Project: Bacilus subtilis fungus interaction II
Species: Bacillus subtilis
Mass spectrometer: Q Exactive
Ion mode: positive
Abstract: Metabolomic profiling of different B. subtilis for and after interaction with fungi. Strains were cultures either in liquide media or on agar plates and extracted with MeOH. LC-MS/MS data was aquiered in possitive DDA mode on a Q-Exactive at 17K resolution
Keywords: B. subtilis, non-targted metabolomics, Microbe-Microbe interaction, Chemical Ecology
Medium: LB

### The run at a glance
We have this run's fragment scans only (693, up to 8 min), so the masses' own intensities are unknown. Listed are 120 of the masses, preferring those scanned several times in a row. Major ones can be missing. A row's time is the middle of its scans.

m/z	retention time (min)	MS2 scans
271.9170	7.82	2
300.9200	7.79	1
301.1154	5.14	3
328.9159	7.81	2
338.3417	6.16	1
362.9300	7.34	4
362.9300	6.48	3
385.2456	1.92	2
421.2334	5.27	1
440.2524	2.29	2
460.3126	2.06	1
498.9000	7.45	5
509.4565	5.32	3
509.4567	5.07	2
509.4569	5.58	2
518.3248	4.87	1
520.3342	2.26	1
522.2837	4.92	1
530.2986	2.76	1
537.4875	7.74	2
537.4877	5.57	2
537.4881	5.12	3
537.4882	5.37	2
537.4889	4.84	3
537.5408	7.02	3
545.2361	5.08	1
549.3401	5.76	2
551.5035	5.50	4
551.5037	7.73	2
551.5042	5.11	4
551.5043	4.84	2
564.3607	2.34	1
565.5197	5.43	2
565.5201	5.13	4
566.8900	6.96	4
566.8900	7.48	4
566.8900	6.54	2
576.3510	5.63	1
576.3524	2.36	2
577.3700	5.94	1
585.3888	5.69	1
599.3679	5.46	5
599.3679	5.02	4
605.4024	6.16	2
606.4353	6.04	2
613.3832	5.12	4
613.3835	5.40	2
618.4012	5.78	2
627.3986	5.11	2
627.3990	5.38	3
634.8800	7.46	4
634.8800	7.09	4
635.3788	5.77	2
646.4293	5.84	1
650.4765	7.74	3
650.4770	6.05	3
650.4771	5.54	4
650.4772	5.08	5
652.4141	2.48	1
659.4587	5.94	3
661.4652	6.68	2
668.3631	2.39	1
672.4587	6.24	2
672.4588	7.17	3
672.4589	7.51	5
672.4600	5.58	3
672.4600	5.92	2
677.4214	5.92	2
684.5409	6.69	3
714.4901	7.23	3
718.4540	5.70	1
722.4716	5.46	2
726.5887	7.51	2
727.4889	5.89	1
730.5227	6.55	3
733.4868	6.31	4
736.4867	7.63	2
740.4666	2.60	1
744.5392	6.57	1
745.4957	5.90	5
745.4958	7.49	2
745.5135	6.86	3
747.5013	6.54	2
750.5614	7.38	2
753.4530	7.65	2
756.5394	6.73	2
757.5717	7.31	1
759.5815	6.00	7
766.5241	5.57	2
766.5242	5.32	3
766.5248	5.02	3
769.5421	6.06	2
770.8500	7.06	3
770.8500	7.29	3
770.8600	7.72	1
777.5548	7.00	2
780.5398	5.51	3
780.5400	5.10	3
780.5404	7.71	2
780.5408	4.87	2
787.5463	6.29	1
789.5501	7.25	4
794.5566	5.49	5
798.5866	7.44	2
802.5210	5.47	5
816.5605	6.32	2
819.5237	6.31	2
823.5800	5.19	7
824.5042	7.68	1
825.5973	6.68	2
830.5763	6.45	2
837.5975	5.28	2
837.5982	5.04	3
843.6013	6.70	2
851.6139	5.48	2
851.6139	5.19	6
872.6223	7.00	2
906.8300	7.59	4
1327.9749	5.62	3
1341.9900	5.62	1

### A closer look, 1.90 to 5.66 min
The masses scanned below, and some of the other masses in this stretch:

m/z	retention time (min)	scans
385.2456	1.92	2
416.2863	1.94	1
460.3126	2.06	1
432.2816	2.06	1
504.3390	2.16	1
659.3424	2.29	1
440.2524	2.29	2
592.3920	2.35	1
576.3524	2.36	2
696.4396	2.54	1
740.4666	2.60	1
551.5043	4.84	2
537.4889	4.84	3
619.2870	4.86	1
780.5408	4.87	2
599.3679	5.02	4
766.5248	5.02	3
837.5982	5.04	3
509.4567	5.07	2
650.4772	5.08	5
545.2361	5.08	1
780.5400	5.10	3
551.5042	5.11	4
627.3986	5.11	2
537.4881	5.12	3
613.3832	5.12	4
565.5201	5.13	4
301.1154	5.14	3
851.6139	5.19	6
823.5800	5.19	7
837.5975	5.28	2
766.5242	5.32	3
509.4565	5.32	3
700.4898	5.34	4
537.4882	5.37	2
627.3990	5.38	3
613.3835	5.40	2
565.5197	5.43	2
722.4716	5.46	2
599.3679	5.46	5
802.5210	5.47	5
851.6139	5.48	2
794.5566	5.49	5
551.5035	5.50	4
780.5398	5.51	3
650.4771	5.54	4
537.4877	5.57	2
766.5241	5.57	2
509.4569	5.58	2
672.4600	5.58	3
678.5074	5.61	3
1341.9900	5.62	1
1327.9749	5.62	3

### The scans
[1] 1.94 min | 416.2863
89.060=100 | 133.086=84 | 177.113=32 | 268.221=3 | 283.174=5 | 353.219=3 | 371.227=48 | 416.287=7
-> Ion C18H42NO9+, likely [M+NH4]+ of C18H38O9; structure open. Estimated probability 0.83. Likely class: Organooxygen compounds.
Chance of each structure for C18H38O9 [M+NH4]+: 41% 3,6,9,12,15,18,21,24-octaoxahexacosan-1-ol, CCOCCOCCOCCOCCOCCOCCOCCOCCO; 59% other
Peaks: 89.060 C4H9O2+; 133.086 C6H13O3+; 177.113 C8H17O4+; 283.174 C12H27O7+; 371.227 C16H35O9+; 416.287 precursor

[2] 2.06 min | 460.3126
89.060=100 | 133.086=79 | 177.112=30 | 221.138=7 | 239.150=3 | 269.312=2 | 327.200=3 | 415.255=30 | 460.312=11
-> Tentatively PEG-10EO, CCOCCOCCOCCOCCOCCOCCOCCOCCOCCO (C20H42O10, [M+NH4]+). Estimated probability 0.54. Likely class: Organooxygen compounds.
Chance of each structure for C20H42O10 [M+NH4]+: 54% PEG-10EO, CCOCCOCCOCCOCCOCCOCCOCCOCCOCCO; 46% other
Peaks: 89.060 C4H9O2+; 133.086 C6H13O3+; 177.112 C8H17O4+; 221.138 C10H21O5+; 415.255 C18H39O10+; 460.312 precursor

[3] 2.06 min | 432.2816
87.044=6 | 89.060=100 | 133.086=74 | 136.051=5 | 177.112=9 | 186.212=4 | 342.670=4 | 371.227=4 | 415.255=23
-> Likely Nonaethylene glycol, OCCOCCOCCOCCOCCOCCOCCOCCOCCO (C18H38O10, [M+NH4]+). Estimated probability 0.88. Likely class: Organooxygen compounds.
Chance of each structure for C18H38O10 [M+NH4]+: 88% Nonaethylene glycol, OCCOCCOCCOCCOCCOCCOCCOCCOCCO; 12% other
Peaks: 87.044 C4H7O2+; 89.060 C4H9O2+; 133.086 C6H13O3+; 177.112 C8H17O4+; 371.227 C16H35O9+; 415.255 C18H39O10+

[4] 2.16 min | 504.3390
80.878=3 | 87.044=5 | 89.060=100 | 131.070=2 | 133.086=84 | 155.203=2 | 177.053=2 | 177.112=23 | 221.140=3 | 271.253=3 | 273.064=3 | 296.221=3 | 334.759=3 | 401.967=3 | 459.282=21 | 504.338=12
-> Tentatively CCOCCOCCOCCOCCOCCOCCOCCOCCOCCOCCO (C22H46O11, [M+NH4]+). Estimated probability 0.64. Likely class: Organooxygen compounds.
Chance of each structure for C22H46O11 [M+NH4]+: 64% CCOCCOCCOCCOCCOCCOCCOCCOCCOCCOCCO; 3% OCCOCCOCCOCCOCCCCOCCOCCOCCOCCOCCO; 33% other
Peaks: 87.044 C4H7O2+; 89.060 C4H9O2+; 133.086 C6H13O3+; 177.112 C8H17O4+; 459.282 C20H43O11+; 504.338 precursor

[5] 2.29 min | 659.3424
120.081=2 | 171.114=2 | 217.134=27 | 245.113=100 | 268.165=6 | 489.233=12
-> [M+H]+ of C32H46N6O9; a weak lead is CC(NC(=O)C(N)C(C)C)C(=O)N1CCCC1C(=O)NC(Cc1ccccc1)C(=O)N1CCCC1C(=O)NC(CCC(=O)O)C(=O)O or something close to it. Estimated probability 0.51.
Chance of each structure for C32H46N6O9 [M+H]+: 35% CC(NC(=O)C(N)C(C)C)C(=O)N1CCCC1C(=O)NC(Cc1ccccc1)C(=O)N1CCCC1C(=O)NC(CCC(=O)O)C(=O)O; 6% CC(N)C(=O)NC(C(=O)N1CCCC1C(=O)NC(Cc1ccccc1)C(=O)N1CCCC1C(=O)NC(CCC(=O)O)C(=O)O)C(C)C (in silico); 59% other
Peaks: 217.134 C13H17N2O+; 245.113 C10H17N2O5+

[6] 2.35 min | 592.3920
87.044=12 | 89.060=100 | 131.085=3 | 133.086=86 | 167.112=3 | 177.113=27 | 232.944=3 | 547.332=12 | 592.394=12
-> Ion C26H58NO13+, likely [M+NH4]+ of C26H54O13; structure open. Estimated probability 0.77. Likely class: Organooxygen compounds.
Chance of each structure for C26H54O13 [M+NH4]+: 43% CCOCCOCCOCCOCCOCCOCCOCCOCCOCCOCCOCCOCCO; 5% OCCOCCOCCOCCOCCOCCCCOCCOCCOCCOCCOCCOCCO; 52% other
Peaks: 87.044 C4H7O2+; 89.060 C4H9O2+; 133.086 C6H13O3+; 177.113 C8H17O4+; 547.332 C24H51O13+; 592.394 precursor

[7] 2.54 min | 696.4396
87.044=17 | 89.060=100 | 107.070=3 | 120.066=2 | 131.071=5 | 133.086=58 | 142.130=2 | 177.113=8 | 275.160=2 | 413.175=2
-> Likely HO-PEG15-OH, OCCOCCOCCOCCOCCOCCOCCOCCOCCOCCOCCOCCOCCOCCOCCO (C30H62O16, [M+NH4]+). Estimated probability 0.89. Likely class: Organooxygen compounds.
Chance of each structure for C30H62O16 [M+NH4]+: 89% HO-PEG15-OH, OCCOCCOCCOCCOCCOCCOCCOCCOCCOCCOCCOCCOCCOCCOCCO; 11% other
Peaks: 87.044 C4H7O2+; 89.060 C4H9O2+; 131.071 C6H11O3+; 133.086 C6H13O3+; 177.113 C8H17O4+

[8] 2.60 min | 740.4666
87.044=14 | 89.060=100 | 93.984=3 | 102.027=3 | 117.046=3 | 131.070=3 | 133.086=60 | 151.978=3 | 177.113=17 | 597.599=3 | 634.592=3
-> Likely HO-PEG16-OH, OCCOCCOCCOCCOCCOCCOCCOCCOCCOCCOCCOCCOCCOCCOCCOCCO (C32H66O17, [M+NH4]+). Estimated probability 0.83. Likely class: Organooxygen compounds.
Chance of each structure for C32H66O17 [M+NH4]+: 83% HO-PEG16-OH, OCCOCCOCCOCCOCCOCCOCCOCCOCCOCCOCCOCCOCCOCCOCCOCCO; 17% other
Peaks: 87.044 C4H7O2+; 89.060 C4H9O2+; 133.086 C6H13O3+; 177.113 C8H17O4+

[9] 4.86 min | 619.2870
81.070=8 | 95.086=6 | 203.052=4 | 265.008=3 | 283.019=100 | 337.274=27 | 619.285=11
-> Probably LPI 18:2, C27H49O12P, as [M+Na]+. This scan alone may not settle the call. Estimated probability 0.82.
Peaks: 81.070 C6H9+; 95.086 C7H11+; 283.019 C6H13NaO9P+; 337.274 C21H37O3+; 619.285 precursor

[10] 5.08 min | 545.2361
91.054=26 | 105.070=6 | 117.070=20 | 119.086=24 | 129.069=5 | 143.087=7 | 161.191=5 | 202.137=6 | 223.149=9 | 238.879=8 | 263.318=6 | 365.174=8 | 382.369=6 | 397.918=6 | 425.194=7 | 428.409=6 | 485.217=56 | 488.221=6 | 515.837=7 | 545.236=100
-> Ion C27H38NaO10+, likely [M+Na]+ of C27H38O10; structure open. Estimated probability 0.87.
Peaks: 91.054 C7H7+; 105.070 C8H9+; 117.070 C9H9+; 119.086 C9H11+; 129.069 C10H9+; 223.149 C17H19+; 365.174 C21H26NaO4+; 425.194 C23H30NaO6+; 545.236 precursor

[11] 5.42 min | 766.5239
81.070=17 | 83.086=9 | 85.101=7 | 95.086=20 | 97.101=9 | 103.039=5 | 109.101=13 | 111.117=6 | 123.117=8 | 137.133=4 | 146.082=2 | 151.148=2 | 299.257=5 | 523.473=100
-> Low-mass fragments fit 123.117 C9H15+, 111.117 C8H15+, 109.101 C8H13+, 97.101 C7H13+, 95.086 C7H11+, 85.101 C6H13+, 83.086 C6H11+, 81.070 C6H9+. Formula: undetermined. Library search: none.

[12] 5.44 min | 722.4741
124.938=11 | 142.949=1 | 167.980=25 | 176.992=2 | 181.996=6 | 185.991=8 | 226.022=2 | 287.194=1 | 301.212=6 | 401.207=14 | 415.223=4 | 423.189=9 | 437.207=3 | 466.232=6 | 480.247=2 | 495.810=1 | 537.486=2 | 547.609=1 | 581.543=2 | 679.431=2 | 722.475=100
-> Best ion formula, uncertain: C40H69NO8P+. This scan alone may not settle the call.

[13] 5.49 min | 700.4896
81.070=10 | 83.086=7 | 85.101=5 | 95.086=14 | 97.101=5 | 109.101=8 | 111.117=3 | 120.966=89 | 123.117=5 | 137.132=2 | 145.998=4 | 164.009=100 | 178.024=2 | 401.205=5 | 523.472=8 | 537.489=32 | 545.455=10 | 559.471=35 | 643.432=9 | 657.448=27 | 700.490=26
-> Ion C36H72NNaO8P+, likely [M+Na]+ of C36H72NO8P; structure open. Estimated probability 0.95. Likely class: Glycerophospholipids.
Peaks: 81.070 C6H9+; 83.086 C6H11+; 85.101 C6H13+; 95.086 C7H11+; 97.101 C7H13+; 109.101 C8H13+; 123.117 C9H15+; 164.009 C2H8NNaO4P+; 401.205 C18H35NaO6P+; 559.471 C34H64NaO4+; 643.432 C33H65NaO8P+; 657.448 C34H67NaO8P+; 700.490 precursor

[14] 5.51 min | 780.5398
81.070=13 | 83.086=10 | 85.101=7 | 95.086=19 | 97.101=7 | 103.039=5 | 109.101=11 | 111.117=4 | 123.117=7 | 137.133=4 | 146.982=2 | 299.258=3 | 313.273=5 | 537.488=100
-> Low-mass fragments fit 123.117 C9H15+, 109.101 C8H13+, 103.039 C4H7O3+, 97.101 C7H13+, 95.086 C7H11+, 85.101 C6H13+, 83.086 C6H11+, 81.070 C6H9+. Formula: undetermined. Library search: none.

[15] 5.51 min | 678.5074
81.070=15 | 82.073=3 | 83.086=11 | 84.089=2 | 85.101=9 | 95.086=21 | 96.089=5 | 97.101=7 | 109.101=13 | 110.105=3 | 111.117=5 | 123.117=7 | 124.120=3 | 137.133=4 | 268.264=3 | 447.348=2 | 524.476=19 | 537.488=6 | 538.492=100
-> Composition C36H73NO8P+; not identified further.

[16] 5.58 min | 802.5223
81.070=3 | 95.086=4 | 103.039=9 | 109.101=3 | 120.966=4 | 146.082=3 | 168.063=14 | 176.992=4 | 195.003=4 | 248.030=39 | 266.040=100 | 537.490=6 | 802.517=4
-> Best ion formula, uncertain: C40H78NNaO11P+. Estimated probability 0.67. Likely class: Glycerophospholipids.
Chance of each structure for C40H78NO11P [M+Na]+: 16% CCCCCCCCCCCCCCCC(=O)OC(COC(=O)CCCCCCCCCCCCCC)COP(=O)(O)OCC(O)COC(=O)C(C)N (in silico); 84% other
Peaks: 95.086 C7H11+; 103.039 C4H7O3+; 168.063 C6H11NNaO3+; 248.030 C6H12NNaO6P+; 266.040 C6H14NNaO7P+; 537.490 C34H65O4+; 802.517 precursor

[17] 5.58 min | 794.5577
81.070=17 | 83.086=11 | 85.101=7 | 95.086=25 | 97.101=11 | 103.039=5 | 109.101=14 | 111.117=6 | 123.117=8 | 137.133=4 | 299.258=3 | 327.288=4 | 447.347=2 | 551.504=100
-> Low-mass fragments fit 123.117 C9H15+, 111.117 C8H15+, 109.101 C8H13+, 103.039 C4H7O3+, 97.101 C7H13+, 95.086 C7H11+, 85.101 C6H13+, 83.086 C6H11+, 81.070 C6H9+. Formula: undetermined. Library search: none.

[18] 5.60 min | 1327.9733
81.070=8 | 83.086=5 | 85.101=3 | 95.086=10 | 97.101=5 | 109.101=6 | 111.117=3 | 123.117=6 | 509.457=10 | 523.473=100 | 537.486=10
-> Composition C70H141N2O16P2+; not identified further. Another ion of the same compound would help confirm this. Much of the strong signal is not assigned to this ion.

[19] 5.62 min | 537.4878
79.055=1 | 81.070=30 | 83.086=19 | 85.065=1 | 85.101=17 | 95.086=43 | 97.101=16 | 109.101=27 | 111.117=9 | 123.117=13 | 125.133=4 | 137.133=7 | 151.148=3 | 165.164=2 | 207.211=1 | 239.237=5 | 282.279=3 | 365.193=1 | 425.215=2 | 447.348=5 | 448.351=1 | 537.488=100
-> Tentative formulas, best first: C34H65O4+ 0.82. Under C34H65O4+: fragment formulas: 239.237 C16H31O+, 151.148 C11H19+, 137.133 C10H17+, 125.133 C9H17+, 123.117 C9H15+, 111.117 C8H15+, 109.101 C8H13+, 97.101 C7H13+, 95.086 C7H11+, 85.101 C6H13+, 83.086 C6H11+, 81.070 C6H9+. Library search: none.

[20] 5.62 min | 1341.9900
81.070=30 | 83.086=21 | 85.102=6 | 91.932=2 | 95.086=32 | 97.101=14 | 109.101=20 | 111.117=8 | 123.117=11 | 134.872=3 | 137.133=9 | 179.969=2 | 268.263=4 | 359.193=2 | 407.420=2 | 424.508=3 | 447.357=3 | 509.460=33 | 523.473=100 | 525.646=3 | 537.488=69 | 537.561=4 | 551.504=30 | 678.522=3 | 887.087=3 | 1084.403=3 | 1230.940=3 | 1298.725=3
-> Low-mass fragments fit 137.133 C10H17+, 123.117 C9H15+, 111.117 C8H15+, 109.101 C8H13+, 97.101 C7H13+, 95.086 C7H11+, 85.102 C6H13+, 83.086 C6H11+, 81.070 C6H9+. Formula: undetermined. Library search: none.

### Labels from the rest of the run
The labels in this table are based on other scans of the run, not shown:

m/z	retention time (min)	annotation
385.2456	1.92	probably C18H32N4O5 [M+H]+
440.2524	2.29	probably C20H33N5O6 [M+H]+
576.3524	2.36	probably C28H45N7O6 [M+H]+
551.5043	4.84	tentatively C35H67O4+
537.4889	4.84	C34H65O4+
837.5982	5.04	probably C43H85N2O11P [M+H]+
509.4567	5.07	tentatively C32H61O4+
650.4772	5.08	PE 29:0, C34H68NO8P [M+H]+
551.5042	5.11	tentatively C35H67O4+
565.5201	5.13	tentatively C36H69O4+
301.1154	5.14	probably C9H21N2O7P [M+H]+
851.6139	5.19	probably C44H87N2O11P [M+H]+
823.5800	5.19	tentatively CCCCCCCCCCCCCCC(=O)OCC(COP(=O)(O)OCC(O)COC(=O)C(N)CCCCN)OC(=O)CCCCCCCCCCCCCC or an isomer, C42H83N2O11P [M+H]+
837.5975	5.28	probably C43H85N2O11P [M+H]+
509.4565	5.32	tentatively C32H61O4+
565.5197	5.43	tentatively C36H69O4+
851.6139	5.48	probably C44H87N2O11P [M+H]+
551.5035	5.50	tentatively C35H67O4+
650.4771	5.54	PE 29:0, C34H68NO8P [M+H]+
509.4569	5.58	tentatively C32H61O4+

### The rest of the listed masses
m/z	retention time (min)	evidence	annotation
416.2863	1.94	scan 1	probably C18H38O9 [M+NH4]+, in a PEG-type series, so probably a contaminant
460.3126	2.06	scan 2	tentatively PEG-10EO, C20H42O10 [M+NH4]+, usually a lab contaminant
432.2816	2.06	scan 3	likely Nonaethylene glycol, C18H38O10 [M+NH4]+, usually a lab contaminant
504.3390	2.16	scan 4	tentatively CCOCCOCCOCCOCCOCCOCCOCCOCCOCCOCCO, C22H46O11 [M+NH4]+, usually a lab contaminant
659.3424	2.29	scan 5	tentatively CC(NC(=O)C(N)C(C)C)C(=O)N1CCCC1C(=O)NC(Cc1ccccc1)C(=O)N1CCCC1C(=O)NC(CCC(=O)O)C(=O)O or an isomer, C32H46N6O9 [M+H]+
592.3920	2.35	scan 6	probably C26H54O13 [M+NH4]+, in a PEG-type series, so probably a contaminant
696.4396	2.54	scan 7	likely HO-PEG15-OH, C30H62O16 [M+NH4]+, usually a lab contaminant
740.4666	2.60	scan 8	likely HO-PEG16-OH, C32H66O17 [M+NH4]+, usually a lab contaminant
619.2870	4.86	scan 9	likely LPI 18:2, C27H49O12P [M+Na]+
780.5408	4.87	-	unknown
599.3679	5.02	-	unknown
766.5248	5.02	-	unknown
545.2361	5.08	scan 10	probably C27H38O10 [M+Na]+
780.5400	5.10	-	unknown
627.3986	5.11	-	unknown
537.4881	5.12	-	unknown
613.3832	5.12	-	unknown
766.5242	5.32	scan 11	unknown
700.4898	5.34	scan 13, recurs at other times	probably C36H72NO8P [M+Na]+ (perhaps background, or a peak's tail)
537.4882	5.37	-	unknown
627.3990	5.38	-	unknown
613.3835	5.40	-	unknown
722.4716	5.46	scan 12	tentatively C40H69NO8P+
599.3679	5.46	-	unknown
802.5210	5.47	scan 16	tentatively C40H78NNaO11P+
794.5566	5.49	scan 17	unknown
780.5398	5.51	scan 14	unknown
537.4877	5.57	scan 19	unknown
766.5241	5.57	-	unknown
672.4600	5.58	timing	probably [M+Na]+ of the molecule that gives 650.4771 (PE 29:0)
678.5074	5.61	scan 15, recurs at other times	probably C36H73NO8P+ (perhaps background, or a peak's tail)
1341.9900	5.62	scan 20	unknown
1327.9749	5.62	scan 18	probably C70H141N2O16P2+ (the spectrum may be mixed)

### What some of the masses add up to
- At 5.54 min, 2 masses probably come from one molecule, PE 29:0 (C34H68NO8P): 650.4771 [M+H]+ and 672.4600 [M+Na]+.